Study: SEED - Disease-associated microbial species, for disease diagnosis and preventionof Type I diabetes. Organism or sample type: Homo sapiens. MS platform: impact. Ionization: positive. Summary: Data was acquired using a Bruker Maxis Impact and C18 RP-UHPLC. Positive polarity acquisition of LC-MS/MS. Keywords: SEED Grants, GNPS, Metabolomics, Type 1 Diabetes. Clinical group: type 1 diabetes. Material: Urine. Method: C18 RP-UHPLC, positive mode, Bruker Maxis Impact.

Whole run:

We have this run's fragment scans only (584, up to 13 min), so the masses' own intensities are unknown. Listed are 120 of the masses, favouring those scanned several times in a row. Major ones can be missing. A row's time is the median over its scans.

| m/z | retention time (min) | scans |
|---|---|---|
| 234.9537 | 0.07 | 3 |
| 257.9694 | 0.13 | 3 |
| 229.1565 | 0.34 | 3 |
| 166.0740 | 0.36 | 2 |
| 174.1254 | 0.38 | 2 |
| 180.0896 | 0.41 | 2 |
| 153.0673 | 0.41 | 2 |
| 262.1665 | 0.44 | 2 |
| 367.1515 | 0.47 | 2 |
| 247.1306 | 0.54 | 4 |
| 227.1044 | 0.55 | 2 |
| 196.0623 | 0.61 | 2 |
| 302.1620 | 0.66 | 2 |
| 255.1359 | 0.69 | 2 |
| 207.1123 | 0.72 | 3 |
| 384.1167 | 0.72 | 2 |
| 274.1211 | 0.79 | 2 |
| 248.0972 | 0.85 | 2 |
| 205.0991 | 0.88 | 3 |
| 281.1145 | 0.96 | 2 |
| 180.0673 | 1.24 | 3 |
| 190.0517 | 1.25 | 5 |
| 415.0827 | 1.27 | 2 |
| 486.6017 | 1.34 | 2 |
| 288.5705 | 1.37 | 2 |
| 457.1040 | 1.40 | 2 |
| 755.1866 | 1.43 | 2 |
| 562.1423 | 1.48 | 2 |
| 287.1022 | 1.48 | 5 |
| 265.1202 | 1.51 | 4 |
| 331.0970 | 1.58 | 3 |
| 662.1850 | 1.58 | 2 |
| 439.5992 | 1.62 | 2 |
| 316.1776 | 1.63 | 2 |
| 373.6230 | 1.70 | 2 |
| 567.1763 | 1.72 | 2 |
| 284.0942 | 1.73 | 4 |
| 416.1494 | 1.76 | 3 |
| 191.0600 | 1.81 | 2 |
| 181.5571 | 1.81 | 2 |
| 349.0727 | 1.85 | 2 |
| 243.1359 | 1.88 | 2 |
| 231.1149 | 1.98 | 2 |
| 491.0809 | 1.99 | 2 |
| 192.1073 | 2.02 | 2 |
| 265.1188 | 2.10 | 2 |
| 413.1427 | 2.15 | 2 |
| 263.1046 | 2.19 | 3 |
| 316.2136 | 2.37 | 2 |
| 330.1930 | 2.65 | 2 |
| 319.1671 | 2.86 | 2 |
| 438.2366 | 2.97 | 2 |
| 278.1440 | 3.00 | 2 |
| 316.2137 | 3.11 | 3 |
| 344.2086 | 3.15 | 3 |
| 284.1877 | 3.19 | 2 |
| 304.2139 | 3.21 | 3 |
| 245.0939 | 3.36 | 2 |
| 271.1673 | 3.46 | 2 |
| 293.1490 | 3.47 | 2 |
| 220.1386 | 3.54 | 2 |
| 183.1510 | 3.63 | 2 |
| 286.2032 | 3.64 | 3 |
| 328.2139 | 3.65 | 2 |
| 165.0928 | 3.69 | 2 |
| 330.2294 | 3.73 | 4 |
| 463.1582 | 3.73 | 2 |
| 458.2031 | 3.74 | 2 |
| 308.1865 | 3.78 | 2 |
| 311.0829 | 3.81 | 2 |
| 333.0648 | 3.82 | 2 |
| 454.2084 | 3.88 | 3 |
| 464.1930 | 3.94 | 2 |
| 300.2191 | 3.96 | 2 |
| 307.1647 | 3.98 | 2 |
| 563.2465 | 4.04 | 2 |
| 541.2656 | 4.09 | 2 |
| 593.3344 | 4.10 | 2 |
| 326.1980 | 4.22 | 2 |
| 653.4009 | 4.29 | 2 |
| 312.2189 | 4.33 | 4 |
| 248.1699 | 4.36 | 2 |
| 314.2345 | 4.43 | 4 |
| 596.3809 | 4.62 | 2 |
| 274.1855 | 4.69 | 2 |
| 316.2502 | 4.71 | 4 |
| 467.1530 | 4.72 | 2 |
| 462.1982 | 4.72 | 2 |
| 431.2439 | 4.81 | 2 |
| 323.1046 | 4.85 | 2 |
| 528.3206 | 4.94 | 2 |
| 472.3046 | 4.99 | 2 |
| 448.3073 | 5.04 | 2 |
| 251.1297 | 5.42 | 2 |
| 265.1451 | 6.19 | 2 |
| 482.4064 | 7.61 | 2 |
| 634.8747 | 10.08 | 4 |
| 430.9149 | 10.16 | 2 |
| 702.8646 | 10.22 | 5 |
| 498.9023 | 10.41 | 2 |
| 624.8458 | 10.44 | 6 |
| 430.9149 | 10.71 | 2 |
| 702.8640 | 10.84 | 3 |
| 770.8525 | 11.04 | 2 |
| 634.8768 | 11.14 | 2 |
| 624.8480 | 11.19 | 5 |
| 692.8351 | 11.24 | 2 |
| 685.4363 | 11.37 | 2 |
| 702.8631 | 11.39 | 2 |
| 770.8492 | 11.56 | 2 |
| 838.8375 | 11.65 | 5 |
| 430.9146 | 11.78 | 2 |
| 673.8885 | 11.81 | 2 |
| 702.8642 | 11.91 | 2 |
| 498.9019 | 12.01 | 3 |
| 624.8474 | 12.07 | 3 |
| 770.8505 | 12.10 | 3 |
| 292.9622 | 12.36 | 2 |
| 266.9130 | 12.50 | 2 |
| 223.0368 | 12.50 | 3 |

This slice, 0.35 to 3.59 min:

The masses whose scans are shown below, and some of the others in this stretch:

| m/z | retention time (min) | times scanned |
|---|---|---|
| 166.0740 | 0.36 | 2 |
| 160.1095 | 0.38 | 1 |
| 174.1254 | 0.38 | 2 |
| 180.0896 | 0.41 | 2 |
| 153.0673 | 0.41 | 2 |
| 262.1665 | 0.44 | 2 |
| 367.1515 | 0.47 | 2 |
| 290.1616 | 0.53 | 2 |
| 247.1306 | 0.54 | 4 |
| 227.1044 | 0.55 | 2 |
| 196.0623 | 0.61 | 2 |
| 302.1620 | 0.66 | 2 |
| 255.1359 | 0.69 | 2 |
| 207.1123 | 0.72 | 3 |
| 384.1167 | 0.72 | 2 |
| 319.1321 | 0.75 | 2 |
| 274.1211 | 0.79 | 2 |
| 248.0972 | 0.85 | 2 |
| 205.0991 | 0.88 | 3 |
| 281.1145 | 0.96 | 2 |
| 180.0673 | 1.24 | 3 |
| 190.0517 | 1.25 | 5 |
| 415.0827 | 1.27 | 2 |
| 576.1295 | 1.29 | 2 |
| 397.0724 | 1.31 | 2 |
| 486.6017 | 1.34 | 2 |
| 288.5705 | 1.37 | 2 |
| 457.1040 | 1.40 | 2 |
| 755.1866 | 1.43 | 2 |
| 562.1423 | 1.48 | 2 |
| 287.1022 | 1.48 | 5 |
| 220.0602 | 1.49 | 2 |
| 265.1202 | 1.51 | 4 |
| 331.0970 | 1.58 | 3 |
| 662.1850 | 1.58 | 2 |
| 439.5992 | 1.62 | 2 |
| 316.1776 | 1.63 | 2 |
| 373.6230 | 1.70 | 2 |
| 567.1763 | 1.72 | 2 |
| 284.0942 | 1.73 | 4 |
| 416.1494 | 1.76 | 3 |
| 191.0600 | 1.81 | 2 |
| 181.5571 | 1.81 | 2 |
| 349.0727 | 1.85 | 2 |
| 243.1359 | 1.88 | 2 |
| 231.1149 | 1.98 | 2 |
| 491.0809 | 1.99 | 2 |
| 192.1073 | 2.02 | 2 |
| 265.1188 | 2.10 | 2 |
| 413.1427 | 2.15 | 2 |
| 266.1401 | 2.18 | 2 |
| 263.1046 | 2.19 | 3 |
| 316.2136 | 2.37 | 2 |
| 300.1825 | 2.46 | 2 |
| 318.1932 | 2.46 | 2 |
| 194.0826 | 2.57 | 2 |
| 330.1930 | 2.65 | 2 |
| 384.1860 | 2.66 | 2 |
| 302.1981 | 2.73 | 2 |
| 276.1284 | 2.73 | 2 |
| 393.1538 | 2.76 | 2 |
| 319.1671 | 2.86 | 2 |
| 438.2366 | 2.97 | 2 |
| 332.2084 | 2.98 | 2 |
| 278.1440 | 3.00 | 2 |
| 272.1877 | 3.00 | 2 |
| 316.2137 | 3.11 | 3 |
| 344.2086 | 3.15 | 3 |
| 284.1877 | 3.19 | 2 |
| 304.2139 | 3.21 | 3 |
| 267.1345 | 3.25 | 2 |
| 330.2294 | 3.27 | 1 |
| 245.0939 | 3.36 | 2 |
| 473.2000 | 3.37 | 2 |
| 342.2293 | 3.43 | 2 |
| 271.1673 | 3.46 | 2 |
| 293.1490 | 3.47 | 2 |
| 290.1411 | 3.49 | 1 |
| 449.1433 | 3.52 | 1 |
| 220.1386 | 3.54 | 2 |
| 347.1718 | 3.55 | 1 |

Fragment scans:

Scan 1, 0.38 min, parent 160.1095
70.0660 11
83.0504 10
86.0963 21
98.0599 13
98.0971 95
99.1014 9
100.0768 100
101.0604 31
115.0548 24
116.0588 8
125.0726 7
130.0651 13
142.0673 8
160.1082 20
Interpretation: Likely formula C6H13N3O2 ([M+H]+, ion C6H14N3O2+). (p = 0.89).
Ranked candidates for C6H13N3O2 [M+H]+:
  delta-guanidinovaleric acid, N=C(N)NCCCCC(=O)O: 0.50
  not listed: 0.50
Annotated peaks:
  70.0660 C4H8N+ (loss of C2H6N2O2)
  83.0504 C5H7O+ (loss of CH7N3O)
  86.0963 C5H12N+ (loss of CH2N2O2)
  98.0599 C5H8NO+ (loss of CH6N2O)
  100.0768 C5H10NO+ (loss of CH4N2O)
  101.0604 C5H9O2+ (loss of CH5N3)
  125.0726 C6H9N2O+ (loss of H2O + NH3)
  160.1082 precursor

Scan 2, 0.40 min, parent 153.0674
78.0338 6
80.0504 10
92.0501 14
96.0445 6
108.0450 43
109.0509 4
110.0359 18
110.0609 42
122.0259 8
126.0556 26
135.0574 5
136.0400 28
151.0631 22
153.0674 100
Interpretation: Likely N1-Methyl-2-pyridone-5-carboxamide, Cn1cc(C(N)=O)ccc1=O (C7H8N2O2, [M+H]+). (p = 0.87). Class: Pyridines and derivatives.
Ranked candidates for C7H8N2O2 [M+H]+:
  N1-Methyl-2-pyridone-5-carboxamide, Cn1cc(C(N)=O)ccc1=O: 0.87
  not listed: 0.13
Annotated peaks:
  78.0338 C5H4N+ (loss of C2H5NO2)
  80.0504 C5H6N+ (loss of C2H3NO2)
  92.0501 C6H6N+ (loss of CH3NO2)
  96.0445 C5H6NO+ (loss of C2H3NO)
  108.0450 C6H6NO+ (loss of CH3NO)
  110.0609 C6H8NO+ (loss of HNCO)
  122.0259 C6H4NO2+ (loss of CH5N)
  126.0556 C6H8NO2+ (loss of HCN)
  135.0574 C7H7N2O+ (loss of H2O)
  136.0400 C7H6NO2+ (loss of NH3)

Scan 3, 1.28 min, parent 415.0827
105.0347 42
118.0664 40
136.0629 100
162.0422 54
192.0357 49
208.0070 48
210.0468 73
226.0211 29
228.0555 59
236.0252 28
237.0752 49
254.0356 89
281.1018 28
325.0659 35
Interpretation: By mass alone: 118.0664 C8H8N+. Tentative formulas, best first: C16H19N2O9S+ 0.25. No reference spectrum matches.

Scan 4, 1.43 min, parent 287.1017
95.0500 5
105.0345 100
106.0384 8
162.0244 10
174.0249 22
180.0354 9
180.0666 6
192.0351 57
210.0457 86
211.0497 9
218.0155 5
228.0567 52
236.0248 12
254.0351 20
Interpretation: C13H16N2O4, seen as [M+Na]+; assigned to Phenylacetylglutamine, NC(=O)CCC(NC(=O)Cc1ccccc1)C(=O)O. Much of the strong signal is not assigned to this ion.

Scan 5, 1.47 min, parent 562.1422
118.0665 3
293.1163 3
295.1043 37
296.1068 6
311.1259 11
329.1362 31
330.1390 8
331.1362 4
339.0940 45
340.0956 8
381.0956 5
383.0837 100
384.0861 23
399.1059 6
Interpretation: Tentative formulas, best first: C26H28NO11S+ 0.09. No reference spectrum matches.

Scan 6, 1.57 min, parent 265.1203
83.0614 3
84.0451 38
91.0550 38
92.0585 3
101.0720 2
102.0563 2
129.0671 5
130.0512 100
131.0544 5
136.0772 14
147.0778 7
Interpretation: Appears at about the same time as scan 4, and together they fit one molecule, C13H16N2O4, as [M+Na]+ there and [M+H]+ here. Phenylacetylglutamine, C13H16N2O4, [M+H]+, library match (level 2). SMILES O=C(O)C(CCC(N)=O)NC(=O)Cc1ccccc1. Belongs to Carboxylic acids and derivatives.
Annotated peaks:
  83.0614 C4H7N2+ (loss of C9H10O4)
  84.0451 C4H6NO+ (loss of C9H11NO3)
  91.0550 C7H7+ benzyl/tropylium
  101.0720 C4H9N2O+ (loss of C9H8O3)
  102.0563 C4H8NO2+ (loss of C9H9NO2)
  129.0671 C5H9N2O2+ (loss of C8H8O2)
  130.0512 C5H8NO3+ (*C(CCC(N)=O)C(=O)O)
  136.0772 C8H10NO+ (*NC(=O)Cc1ccccc1)
  147.0778 C5H11N2O3+ (*NC(CCC(N)=O)C(=O)O)

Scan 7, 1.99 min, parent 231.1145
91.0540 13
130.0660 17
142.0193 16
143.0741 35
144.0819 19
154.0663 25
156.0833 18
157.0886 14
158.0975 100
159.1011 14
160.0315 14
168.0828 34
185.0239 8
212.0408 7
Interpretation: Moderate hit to Tetrahydroharman-3-carboxylic acid, CC1NC(C(=O)O)Cc2c1[nH]c1ccccc21; C13H14N2O2 as [M+H]+. The formula is firmer than the structure. Class: Alkaloids and derivatives > Harmala alkaloids.
Annotated peaks:
  130.0660 C9H8N+ (loss of C4H7NO2)
  144.0819 C10H10N+ (loss of C3H5NO2)
  154.0663 C11H8N+ (loss of C2H7NO2)
  156.0833 C11H10N+ (loss of C2H5NO2)
  158.0975 C11H12N+ (loss of C2H3NO2)
  168.0828 C12H10N+ (loss of CH5NO2)

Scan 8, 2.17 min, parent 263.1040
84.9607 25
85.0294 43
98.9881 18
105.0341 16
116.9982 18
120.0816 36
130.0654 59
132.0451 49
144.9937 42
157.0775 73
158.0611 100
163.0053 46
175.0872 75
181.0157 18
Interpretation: Likely formula C13H14N2O4 ([M+H]+, ion C13H15N2O4+). (p = 0.98).
Annotated peaks:
  85.0294 C4H5O2+ (loss of C9H10N2O2)
  105.0341 C7H5O+ (loss of C6H10N2O3)
  120.0816 C8H10N+ (loss of C5H5NO4)
  130.0654 C9H8N+ (loss of C4H7NO4)
  132.0451 C8H6NO+ (loss of C5H9NO3)
  157.0775 C10H9N2+ (loss of C3H6O4)
  158.0611 C10H8NO+ (loss of C3H7NO3)
  175.0872 C10H11N2O+ (loss of C3H4O3)

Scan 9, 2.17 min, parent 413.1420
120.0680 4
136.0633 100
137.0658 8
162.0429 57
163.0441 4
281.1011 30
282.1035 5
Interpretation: [M+H]+, C15H20N6O8, CC(O)C(NC(=O)Nc1ncnc2c1ncn2C1OC(CO)C(O)C1O)C(=O)O, N6-Threonylcarbamoyladenosine [level 2] Stereochemistry is not determined. Belongs to Nucleosides, nucleotides, and analogues > Purine nucleosides.
Annotated peaks:
  120.0680 C4H10NO3+ (*NC(C(=O)O)C(C)O)
  136.0633 C5H6N5+ protonated adenine
  162.0429 C6H4N5O+

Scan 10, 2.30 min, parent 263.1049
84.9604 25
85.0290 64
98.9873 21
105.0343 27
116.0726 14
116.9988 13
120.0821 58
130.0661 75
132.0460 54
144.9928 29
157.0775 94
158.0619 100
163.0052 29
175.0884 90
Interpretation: Likely formula C13H14N2O4 ([M+H]+, ion C13H15N2O4+). (p = 0.98).
Annotated peaks:
  85.0290 C4H5O2+ (loss of C9H10N2O2)
  105.0343 C7H5O+ (loss of C6H10N2O3)
  116.0726 C5H10NO2+ (loss of C8H5NO2)
  120.0821 C8H10N+ (loss of C5H5NO4)
  130.0661 C9H8N+ (loss of C4H7NO4)
  132.0460 C8H6NO+ (loss of C5H9NO3)
  157.0775 C10H9N2+ (loss of C3H6O4)
  158.0619 C10H8NO+ (loss of C3H7NO3)
  175.0884 C10H11N2O+ (loss of C3H4O3)

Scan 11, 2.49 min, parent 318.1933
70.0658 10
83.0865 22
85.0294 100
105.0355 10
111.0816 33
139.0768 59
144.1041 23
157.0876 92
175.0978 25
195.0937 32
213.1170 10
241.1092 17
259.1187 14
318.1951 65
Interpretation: Lipid: CAR 8:1;O2 (C15H27NO6, [M+H]+). The places of the oxygens and of any double bond are not determined.
Annotated peaks:
  70.0658 C4H8N+
  83.0865 C6H11+
  85.0294 C4H5O2+
  105.0355 C7H5O+
  111.0816 C7H11O+
  139.0768 C8H11O2+ (loss of C7H17NO4)
  144.1041 C7H14NO2+ (loss of C8H14O4)
  157.0876 C8H13O3+ (loss of C7H15NO3)
  175.0978 C8H15O4+ (loss of C7H13NO2)
  241.1092 C12H17O5+
  259.1187 C12H19O6+ (loss of C3H9N)
  318.1951 precursor

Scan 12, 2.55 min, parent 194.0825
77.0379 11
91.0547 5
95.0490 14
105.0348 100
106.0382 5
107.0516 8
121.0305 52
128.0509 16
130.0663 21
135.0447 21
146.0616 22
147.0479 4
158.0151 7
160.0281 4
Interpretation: Likely formula C10H11NO3 ([M+H]+, ion C10H12NO3+). (p = 0.73).
Ranked candidates for C10H11NO3 [M+H]+:
  Betamipron, O=C(O)CCNC(=O)c1ccccc1: 0.21
  2-amino-4-oxo-4-phenylbutanoic acid, NC(CC(=O)c1ccccc1)C(=O)O: 0.10
  not listed: 0.69
Annotated peaks:
  77.0379 C6H5+ (loss of C4H7NO3)
  91.0547 C7H7+ (loss of C3H5NO3)
  95.0490 C6H7O+ (loss of C4H5NO2)
  105.0348 C7H5O+ (loss of C3H7NO2)
  107.0516 C7H7O+ (loss of C3H5NO2)
  121.0305 C7H5O2+ (loss of C3H7NO)
  128.0509 C9H6N+
  130.0663 C9H8N+ (loss of CH2O2 + H2O)
  135.0447 C8H7O2+ (loss of C2H5NO)
  146.0616 C9H8NO+ (loss of CH4O2)

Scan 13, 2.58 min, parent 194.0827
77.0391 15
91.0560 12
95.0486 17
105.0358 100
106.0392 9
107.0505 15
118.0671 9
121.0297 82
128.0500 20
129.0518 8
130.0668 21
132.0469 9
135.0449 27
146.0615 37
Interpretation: Likely formula C10H11NO3 ([M+H]+, ion C10H12NO3+). (p = 0.73).
Ranked candidates for C10H11NO3 [M+H]+:
  Betamipron, O=C(O)CCNC(=O)c1ccccc1: 0.21
  2-amino-4-oxo-4-phenylbutanoic acid, NC(CC(=O)c1ccccc1)C(=O)O: 0.10
  not listed: 0.69
Annotated peaks:
  77.0391 C6H5+ (loss of C4H7NO3)
  91.0560 C7H7+ (loss of C3H5NO3)
  95.0486 C6H7O+ (loss of C4H5NO2)
  105.0358 C7H5O+ (loss of C3H7NO2)
  107.0505 C7H7O+ (loss of C3H5NO2)
  118.0671 C8H8N+ (loss of C2H4O3)
  121.0297 C7H5O2+ (loss of C3H7NO)
  128.0500 C9H6N+
  130.0668 C9H8N+ (loss of CH2O2 + H2O)
  132.0469 C8H6NO+ (loss of C2H6O2)
  135.0449 C8H7O2+ (loss of C2H5NO)
  146.0615 C9H8NO+ (loss of CH4O2)

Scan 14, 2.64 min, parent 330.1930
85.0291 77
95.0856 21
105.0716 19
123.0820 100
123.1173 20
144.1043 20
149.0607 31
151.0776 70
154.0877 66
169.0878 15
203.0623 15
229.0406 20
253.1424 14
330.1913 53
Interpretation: Fragments are those of a acylcarnitine. Mass fits CAR 9:2;O2, C16H27NO6, as [M+H]+. The places of the oxygens and of any double bond are not determined.
Annotated peaks:
  85.0291 C4H5O2+
  95.0856 C7H11+
  105.0716 C8H9+
  123.0820 C8H11O+
  123.1173 C9H15+
  144.1043 C7H14NO2+ (loss of C9H14O4)
  149.0607 C9H9O2+
  151.0776 C9H11O2+ (loss of C7H17NO4)
  154.0877 C8H12NO2+ (loss of C8H16O4)
  169.0878 C9H13O3+ (loss of C7H15NO3)
  330.1913 precursor

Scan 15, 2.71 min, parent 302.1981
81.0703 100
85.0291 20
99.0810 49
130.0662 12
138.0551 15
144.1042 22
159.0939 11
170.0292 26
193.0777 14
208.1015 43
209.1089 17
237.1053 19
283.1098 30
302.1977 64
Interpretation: Ion formula probably C15H28NO5+. (p = 0.83).
Annotated peaks:
  81.0703 C6H9+
  85.0291 C4H5O2+
  99.0810 C6H11O+
  130.0662 C9H8N+
  138.0551 C7H8NO2+
  144.1042 C7H14NO2+ (loss of C8H14O3)
  302.1977 precursor

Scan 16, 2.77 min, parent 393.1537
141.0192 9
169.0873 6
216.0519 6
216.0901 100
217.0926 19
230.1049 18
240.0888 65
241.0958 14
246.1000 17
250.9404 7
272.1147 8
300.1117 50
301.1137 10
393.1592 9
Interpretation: [M+H]+ of C16H20N6O6; best candidate, uncertain: COC(=O)NC(C(=O)OC)C(O)Cc1c(C)nc2n(C)c3nc[nH]c3c(=O)n12. (p = 0.63).
Ranked candidates for C16H20N6O6 [M+H]+:
  COC(=O)NC(C(=O)OC)C(O)Cc1c(C)nc2n(C)c3nc[nH]c3c(=O)n12: 0.63
  COC(=O)NC(CC(O)c1c(C)nc2n(C)c3nc[nH]c3c(=O)n12)C(=O)OC (in silico): 0.03
  not listed: 0.34
Annotated peaks:
  141.0192 C6H5O4+
  169.0873 C9H13O3+
  241.0958 C9H13N4O4+ (loss of C7H8N2O2)
  300.1117 C14H14N5O3+ (loss of C2H7NO3)
  393.1592 precursor

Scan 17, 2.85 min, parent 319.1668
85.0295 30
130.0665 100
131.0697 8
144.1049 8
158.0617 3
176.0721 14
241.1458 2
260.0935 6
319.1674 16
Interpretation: [M+H]+ of C17H22N2O4; best candidate, uncertain: C[N+](C)(C)CC(CC(=O)[O-])OC(=O)Cc1c[nH]c2ccccc12. (p = 0.64). Class: Indoles and derivatives.
Ranked candidates for C17H22N2O4 [M+H]+:
  C[N+](C)(C)CC(CC(=O)[O-])OC(=O)Cc1c[nH]c2ccccc12: 0.64
  not listed: 0.36
Annotated peaks:
  85.0295 C4H5O2+
  130.0665 C9H8N+ (loss of C8H15NO4)
  176.0721 C10H10NO2+ (loss of C7H13NO2)
  260.0935 C14H14NO4+ (loss of C3H9N)
  319.1674 precursor

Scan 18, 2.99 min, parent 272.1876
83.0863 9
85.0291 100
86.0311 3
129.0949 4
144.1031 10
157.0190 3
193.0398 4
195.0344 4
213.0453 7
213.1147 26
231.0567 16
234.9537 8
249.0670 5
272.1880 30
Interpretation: Lipid: CAR 7:1 (C14H25NO4, [M+H]+). The chain is known only by its carbons and double bonds.
Annotated peaks:
  83.0863 C6H11+ (loss of C8H15NO4)
  85.0291 C4H5O2+ (loss of C10H21NO2)
  144.1031 C7H14NO2+ (loss of C7H12O2)
  213.1147 C11H17O4+ (loss of C3H9N)
  272.1880 precursor

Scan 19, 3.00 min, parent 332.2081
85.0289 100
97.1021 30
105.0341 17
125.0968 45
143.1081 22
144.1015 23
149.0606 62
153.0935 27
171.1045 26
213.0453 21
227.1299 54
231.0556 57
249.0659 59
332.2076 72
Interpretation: Level 3: CAR 9:1;O2 | C16H29NO6 | [M+H]+.
Annotated peaks:
  85.0289 C4H5O2+
  97.1021 C7H13+
  105.0341 C7H5O+
  125.0968 C8H13O+
  143.1081 C8H15O2+ (loss of C8H15NO4)
  149.0606 C9H9O2+
  153.0935 C9H13O2+ (loss of C7H17NO4)
  171.1045 C9H15O3+ (loss of C7H15NO3)
  227.1299 C12H19O4+ (loss of C4H11NO2)
  332.2076 precursor

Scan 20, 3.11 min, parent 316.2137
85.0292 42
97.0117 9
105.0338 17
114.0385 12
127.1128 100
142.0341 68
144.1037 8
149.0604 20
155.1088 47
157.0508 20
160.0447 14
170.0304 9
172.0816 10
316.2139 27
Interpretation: CAR 9:1;O, C16H29NO5, [M+H]+; acylcarnitine by its class-specific fragments.
Annotated peaks:
  85.0292 C4H5O2+
  105.0338 C7H5O+
  127.1128 C8H15O+ (loss of C8H15NO4)
  144.1037 C7H14NO2+ (loss of C9H16O3)
  149.0604 C9H9O2+
  155.1088 C9H15O2+ (loss of C7H15NO3)
  157.0508 C7H9O4+ (loss of C9H21NO)
  316.2139 precursor

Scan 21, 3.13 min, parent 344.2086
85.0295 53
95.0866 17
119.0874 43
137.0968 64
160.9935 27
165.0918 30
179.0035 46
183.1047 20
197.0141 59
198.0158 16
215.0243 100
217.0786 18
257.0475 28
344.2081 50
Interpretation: Ion formula probably C17H30NO6+. This scan alone may not settle the call.

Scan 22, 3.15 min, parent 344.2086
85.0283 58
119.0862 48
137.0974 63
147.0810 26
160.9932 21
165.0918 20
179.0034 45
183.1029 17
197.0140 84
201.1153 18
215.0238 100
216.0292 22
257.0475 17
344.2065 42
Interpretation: Lipid: CAR 10:2;O2 (C17H29NO6, [M+H]+).
Annotated peaks:
  85.0283 C4H5O2+
  119.0862 C9H11+
  137.0974 C9H13O+
  147.0810 C10H11O+
  165.0918 C10H13O2+ (loss of C7H17NO4)
  183.1029 C10H15O3+ (loss of C7H15NO3)
  201.1153 C10H17O4+ (loss of C7H13NO2)
  344.2065 precursor

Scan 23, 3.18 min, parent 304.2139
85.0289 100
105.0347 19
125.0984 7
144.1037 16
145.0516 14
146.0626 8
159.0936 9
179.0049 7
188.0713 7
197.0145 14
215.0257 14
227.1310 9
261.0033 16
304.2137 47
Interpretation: Lipid: CAR 8:0;O (C15H29NO5, [M+H]+).
Annotated peaks:
  85.0289 C4H5O2+
  105.0347 C7H5O+
  125.0984 C8H13O+ (loss of C7H17NO4)
  144.1037 C7H14NO2+ (loss of C8H16O3)
  145.0516 C6H9O4+ (loss of C9H21NO)
  146.0626 C9H8NO+
  227.1310 C12H19O4+
  304.2137 precursor

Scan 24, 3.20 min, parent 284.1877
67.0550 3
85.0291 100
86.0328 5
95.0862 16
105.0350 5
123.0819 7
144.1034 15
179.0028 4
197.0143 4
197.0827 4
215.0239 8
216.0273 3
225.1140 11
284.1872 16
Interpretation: Level 3: CAR 8:2 | C15H25NO4 | [M+H]+. The chain is known only by its carbons and double bonds.
Annotated peaks:
  85.0291 C4H5O2+ (loss of C11H21NO2)
  95.0862 C7H11+ (loss of C8H15NO4)
  105.0350 C7H5O+
  123.0819 C8H11O+ (loss of C7H15NO3)
  144.1034 C7H14NO2+ (loss of C8H12O2)
  225.1140 C12H17O4+ (loss of C3H9N)
  284.1872 precursor

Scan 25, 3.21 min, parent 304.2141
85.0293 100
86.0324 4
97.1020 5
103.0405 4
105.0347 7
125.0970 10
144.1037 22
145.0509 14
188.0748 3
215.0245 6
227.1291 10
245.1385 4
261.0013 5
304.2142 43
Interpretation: acylcarnitine; CAR 8:0;O; C15H29NO5; [M+H]+.
Annotated peaks:
  85.0293 C4H5O2+
  97.1020 C7H13+
  103.0405 C4H7O3+
  105.0347 C7H5O+
  125.0970 C8H13O+ (loss of C7H17NO4)
  144.1037 C7H14NO2+ (loss of C8H16O3)
  145.0509 C6H9O4+ (loss of C9H21NO)
  227.1291 C12H19O4+
  304.2142 precursor

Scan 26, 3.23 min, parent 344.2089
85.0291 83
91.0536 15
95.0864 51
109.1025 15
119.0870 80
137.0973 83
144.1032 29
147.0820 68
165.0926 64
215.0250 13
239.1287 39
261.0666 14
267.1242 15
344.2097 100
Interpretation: Level 3: CAR 10:2;O2 | C17H29NO6 | [M+H]+.
Annotated peaks:
  85.0291 C4H5O2+
  91.0536 C7H7+
  95.0864 C7H11+
  109.1025 C8H13+
  119.0870 C9H11+
  137.0973 C9H13O+
  144.1032 C7H14NO2+
  147.0820 C10H11O+
  165.0926 C10H13O2+ (loss of C7H17NO4)
  239.1287 C13H19O4+ (loss of C4H11NO2)
  267.1242 C14H19O5+
  344.2097 precursor

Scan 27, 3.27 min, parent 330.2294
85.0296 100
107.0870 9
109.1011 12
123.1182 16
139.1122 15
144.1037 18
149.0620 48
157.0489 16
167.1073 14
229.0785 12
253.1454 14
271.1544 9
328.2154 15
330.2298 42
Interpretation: Level 3: CAR 10:1;O | C17H31NO5 | [M+H]+.
Annotated peaks:
  85.0296 C4H5O2+
  107.0870 C8H11+
  109.1011 C8H13+
  123.1182 C9H15+
  139.1122 C9H15O+ (loss of C8H17NO4)
  144.1037 C7H14NO2+ (loss of C10H18O3)
  149.0620 C9H9O2+
  167.1073 C10H15O2+ (loss of C7H17NO3)
  253.1454 C14H21O4+
  271.1544 C14H23O5+ (loss of C3H9N)
  330.2298 precursor

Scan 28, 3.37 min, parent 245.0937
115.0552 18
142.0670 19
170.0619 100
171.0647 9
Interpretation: Likely formula C13H12N2O3 ([M+H]+, ion C13H13N2O3+). (p = 1.00). Class: Carboxylic acids and derivatives.
Annotated peaks:
  115.0552 C9H7+ (loss of C4H6N2O3)
  142.0670 C10H8N+ (loss of C3H5NO3)
  170.0619 C11H8NO+ (loss of C2H5NO2)

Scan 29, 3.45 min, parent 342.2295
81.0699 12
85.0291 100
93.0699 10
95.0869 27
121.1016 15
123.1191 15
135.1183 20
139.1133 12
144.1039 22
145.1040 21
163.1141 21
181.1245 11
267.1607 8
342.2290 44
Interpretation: Level 3: CAR 11:2;O | C18H31NO5 | [M+H]+. The places of the oxygens and of any double bond are not determined.
Annotated peaks:
  81.0699 C6H9+
  85.0291 C4H5O2+
  93.0699 C7H9+
  95.0869 C7H11+
  121.1016 C9H13+
  123.1191 C9H15+
  135.1183 C10H15+
  139.1133 C9H15O+
  144.1039 C7H14NO2+ (loss of C11H18O3)
  145.1040 C11H13+
  163.1141 C11H15O+ (loss of C7H17NO4)
  181.1245 C11H17O2+ (loss of C7H15NO3)
  267.1607 C15H23O4+ (loss of C3H9NO)
  342.2290 precursor

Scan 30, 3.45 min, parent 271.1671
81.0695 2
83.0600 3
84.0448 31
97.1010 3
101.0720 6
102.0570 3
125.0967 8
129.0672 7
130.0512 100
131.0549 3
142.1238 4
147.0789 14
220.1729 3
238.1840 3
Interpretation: Likely formula C13H22N2O4 ([M+H]+, ion C13H23N2O4+). (p = 0.93). Class: Carboxylic acids and derivatives.
Annotated peaks:
  84.0448 C4H6NO+ (loss of C9H17NO3)
  101.0720 C4H9N2O+ (loss of C9H14O3)
  125.0967 C8H13O+ (loss of C5H10N2O3)
  129.0672 C5H9N2O2+ (loss of C8H14O2)
  130.0512 C5H8NO3+ (loss of C8H15NO)
  142.1238 C8H16NO+ (loss of C5H7NO3)
  147.0789 C5H11N2O3+ (loss of C8H12O)

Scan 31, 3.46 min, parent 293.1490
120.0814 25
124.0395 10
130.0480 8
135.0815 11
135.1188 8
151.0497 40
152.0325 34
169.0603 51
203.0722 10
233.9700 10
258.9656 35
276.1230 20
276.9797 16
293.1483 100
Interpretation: Appears at about the same time as scan 30, and the two masses fit one molecule, C13H22N2O4, as [M+H]+ there and [M+Na]+ here. The ion is then C13H22N2NaO4+.
Annotated peaks:
  120.0814 C8H10N+ (loss of C5H12NNaO4)
  130.0480 C3H9NNaO3+ (loss of C10H13NO)
  135.0815 C9H11O+ (loss of C4H11N2NaO3)
  135.1188 C10H15+ (loss of C3H7N2NaO4)
  151.0497 C5H8N2NaO2+ (loss of C8H14O2)
  152.0325 C5H7NNaO3+ (loss of C8H15NO)
  169.0603 C5H10N2NaO3+ (loss of C8H12O)
  276.1230 C13H19NNaO4+ (loss of NH3)
  293.1483 precursor

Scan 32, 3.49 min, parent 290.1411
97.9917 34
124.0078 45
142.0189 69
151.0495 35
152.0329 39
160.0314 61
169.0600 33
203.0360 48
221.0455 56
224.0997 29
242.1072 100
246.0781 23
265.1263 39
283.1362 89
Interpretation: No formula scored well. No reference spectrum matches.

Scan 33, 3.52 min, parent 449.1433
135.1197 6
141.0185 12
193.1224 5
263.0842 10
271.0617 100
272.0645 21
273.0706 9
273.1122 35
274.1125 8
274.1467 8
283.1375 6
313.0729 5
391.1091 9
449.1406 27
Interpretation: Likely formula C20H26O10 ([M+Na]+, ion C20H26NaO10+). This ion alone may not settle the call. (p = 0.84).
Annotated peaks:
  271.0617 C13H12NaO5+ (loss of C7H14O5)
  273.1122 C14H18NaO4+ (loss of C6H8O6)
  283.1375 C18H19O3+
  449.1406 precursor

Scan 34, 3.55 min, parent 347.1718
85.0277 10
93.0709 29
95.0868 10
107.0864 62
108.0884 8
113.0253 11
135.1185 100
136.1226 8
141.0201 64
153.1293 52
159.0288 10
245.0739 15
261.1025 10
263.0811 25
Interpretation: Likely formula C16H26O8 ([M+H]+, ion C16H27O8+). (p = 0.84).
Annotated peaks:
  85.0277 C4H5O2+
  93.0709 C7H9+
  95.0868 C7H11+
  107.0864 C8H11+
  113.0253 C5H5O3+
  135.1185 C10H15+
  141.0201 C6H5O4+
  153.1293 C10H17O+ (loss of C6H10O7)
  159.0288 C6H7O5+ (loss of C10H20O3)
  263.0811 C10H15O8+ (loss of C6H12)

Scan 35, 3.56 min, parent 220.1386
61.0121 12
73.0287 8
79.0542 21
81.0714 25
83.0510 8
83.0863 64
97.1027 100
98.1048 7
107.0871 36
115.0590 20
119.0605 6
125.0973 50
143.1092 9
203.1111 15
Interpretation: Ion formula probably C10H22NO2S+. This spectrum alone may not be enough to confirm it. (p = 0.73).
Annotated peaks:
  61.0121 C2H5S+ (loss of C8H17NO2)
  73.0287 C3H5O2+ (loss of C7H17NS)
  79.0542 C6H7+
  81.0714 C6H9+
  83.0510 C5H7O+
  83.0863 C6H11+ (loss of C4H11NO2S)
  97.1027 C7H13+ (loss of C3H9NO2S)
  107.0871 C8H11+
  115.0590 C6H11S+ (loss of C4H11NO2)
  125.0973 C8H13O+
  143.1092 C8H15O2+ (loss of C2H7NS)
  203.1111 C10H19O2S+ (loss of NH3)

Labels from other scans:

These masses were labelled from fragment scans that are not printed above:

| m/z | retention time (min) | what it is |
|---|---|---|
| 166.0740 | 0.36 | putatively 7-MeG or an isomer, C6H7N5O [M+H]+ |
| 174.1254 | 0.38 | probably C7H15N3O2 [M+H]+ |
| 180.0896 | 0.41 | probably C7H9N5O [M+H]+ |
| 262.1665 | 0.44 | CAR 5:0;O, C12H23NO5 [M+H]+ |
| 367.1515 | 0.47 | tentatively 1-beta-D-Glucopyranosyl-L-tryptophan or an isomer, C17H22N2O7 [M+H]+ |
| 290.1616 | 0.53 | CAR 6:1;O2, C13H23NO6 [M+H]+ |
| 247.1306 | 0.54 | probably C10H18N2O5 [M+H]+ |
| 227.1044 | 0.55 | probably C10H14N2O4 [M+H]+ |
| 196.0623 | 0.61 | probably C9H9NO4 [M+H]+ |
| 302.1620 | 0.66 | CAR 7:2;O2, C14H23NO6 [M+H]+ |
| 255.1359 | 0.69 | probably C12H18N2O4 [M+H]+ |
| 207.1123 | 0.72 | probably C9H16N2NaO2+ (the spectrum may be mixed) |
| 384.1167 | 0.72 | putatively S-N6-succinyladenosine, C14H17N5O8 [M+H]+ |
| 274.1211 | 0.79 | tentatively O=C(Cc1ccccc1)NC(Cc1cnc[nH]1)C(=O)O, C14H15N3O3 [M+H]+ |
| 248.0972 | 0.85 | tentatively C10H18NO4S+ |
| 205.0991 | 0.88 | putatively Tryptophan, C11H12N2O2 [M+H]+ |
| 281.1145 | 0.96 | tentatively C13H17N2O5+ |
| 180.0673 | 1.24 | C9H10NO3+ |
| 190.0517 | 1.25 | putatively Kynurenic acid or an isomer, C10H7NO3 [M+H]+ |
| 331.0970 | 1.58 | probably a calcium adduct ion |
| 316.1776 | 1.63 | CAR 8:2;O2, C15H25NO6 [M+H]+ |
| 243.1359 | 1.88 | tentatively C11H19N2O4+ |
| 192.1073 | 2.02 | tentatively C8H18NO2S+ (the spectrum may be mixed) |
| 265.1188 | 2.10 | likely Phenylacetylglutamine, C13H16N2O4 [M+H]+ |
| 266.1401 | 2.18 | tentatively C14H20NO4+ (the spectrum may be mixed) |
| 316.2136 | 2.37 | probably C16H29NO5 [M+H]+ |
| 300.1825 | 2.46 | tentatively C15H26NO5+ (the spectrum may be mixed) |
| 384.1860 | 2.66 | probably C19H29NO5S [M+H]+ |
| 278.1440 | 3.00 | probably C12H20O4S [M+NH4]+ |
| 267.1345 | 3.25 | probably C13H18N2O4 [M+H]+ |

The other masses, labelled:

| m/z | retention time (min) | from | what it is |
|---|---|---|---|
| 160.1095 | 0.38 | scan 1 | probably C6H13N3O2 [M+H]+ |
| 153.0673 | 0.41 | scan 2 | likely N1-Methyl-2-pyridone-5-carboxamide, C7H8N2O2 [M+H]+ |
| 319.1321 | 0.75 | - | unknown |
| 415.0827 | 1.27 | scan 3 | unknown |
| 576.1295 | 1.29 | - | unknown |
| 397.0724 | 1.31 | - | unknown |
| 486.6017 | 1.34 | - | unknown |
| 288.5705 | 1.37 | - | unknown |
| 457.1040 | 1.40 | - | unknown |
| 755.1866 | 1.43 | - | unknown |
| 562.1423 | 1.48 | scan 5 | unknown |
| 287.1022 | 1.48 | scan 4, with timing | probably [M+Na]+ of the molecule that gives 265.1202 (putatively Phenylacetylglutamine) |
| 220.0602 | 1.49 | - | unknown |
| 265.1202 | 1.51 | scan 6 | putatively Phenylacetylglutamine, C13H16N2O4 [M+H]+ |
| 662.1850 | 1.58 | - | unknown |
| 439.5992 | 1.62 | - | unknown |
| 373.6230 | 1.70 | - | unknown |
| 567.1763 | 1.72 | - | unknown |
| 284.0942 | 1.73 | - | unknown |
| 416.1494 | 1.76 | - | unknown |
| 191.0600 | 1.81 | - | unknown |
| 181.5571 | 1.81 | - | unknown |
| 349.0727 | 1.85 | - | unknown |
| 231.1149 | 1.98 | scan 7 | tentatively Tetrahydroharman-3-carboxylic acid or an isomer, C13H14N2O2 [M+H]+ |
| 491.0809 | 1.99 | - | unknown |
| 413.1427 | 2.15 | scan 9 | putatively N6-Threonylcarbamoyladenosine, C15H20N6O8 [M+H]+ |
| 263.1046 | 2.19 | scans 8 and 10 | probably C13H14N2O4 [M+H]+ |
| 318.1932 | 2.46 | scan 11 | CAR 8:1;O2, C15H27NO6 [M+H]+ |
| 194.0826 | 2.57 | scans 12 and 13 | probably C10H11NO3 [M+H]+ |
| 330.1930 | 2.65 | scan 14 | CAR 9:2;O2, C16H27NO6 [M+H]+ |
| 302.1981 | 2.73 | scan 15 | tentatively C15H28NO5+ |
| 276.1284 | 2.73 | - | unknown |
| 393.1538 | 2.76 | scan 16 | tentatively COC(=O)NC(C(=O)OC)C(O)Cc1c(C)nc2n(C)c3nc[nH]c3c(=O)n12, C16H20N6O6 [M+H]+ |
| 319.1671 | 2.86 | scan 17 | tentatively C[N+](C)(C)CC(CC(=O)[O-])OC(=O)Cc1c[nH]c2ccccc12, C17H22N2O4 [M+H]+ |
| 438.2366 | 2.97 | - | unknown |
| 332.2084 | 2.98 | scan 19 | CAR 9:1;O2, C16H29NO6 [M+H]+ |
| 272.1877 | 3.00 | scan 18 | CAR 7:1, C14H25NO4 [M+H]+ |
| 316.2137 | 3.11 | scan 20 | CAR 9:1;O, C16H29NO5 [M+H]+ |
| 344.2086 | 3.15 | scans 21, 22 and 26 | CAR 10:2;O2, C17H29NO6 [M+H]+ |
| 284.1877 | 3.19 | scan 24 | CAR 8:2, C15H25NO4 [M+H]+ |
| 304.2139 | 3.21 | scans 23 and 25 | CAR 8:0;O, C15H29NO5 [M+H]+ |
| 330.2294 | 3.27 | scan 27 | CAR 10:1;O, C17H31NO5 [M+H]+ |
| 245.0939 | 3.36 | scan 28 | probably C13H12N2O3 [M+H]+ |
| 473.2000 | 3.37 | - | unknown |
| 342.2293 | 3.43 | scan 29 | CAR 11:2;O, C18H31NO5 [M+H]+ |
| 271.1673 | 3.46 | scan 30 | probably C13H22N2O4 [M+H]+ |
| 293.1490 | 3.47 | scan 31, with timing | probably [M+Na]+ of the molecule that gives 271.1673 (C13H22N2O4) |
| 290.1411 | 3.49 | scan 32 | unknown |
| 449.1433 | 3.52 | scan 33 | probably C20H26O10 [M+Na]+ |
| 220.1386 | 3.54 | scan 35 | tentatively C10H22NO2S+ |
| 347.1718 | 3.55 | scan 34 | probably C16H26O8 [M+H]+ |

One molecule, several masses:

- At 1.51 min, 2 masses probably come from one molecule, putatively Phenylacetylglutamine (C13H16N2O4): 265.1202 [M+H]+ and 287.1022 [M+Na]+.
- At 3.46 min, 2 masses probably come from one molecule, C13H22N2O4: 271.1673 [M+H]+ and 293.1490 [M+Na]+.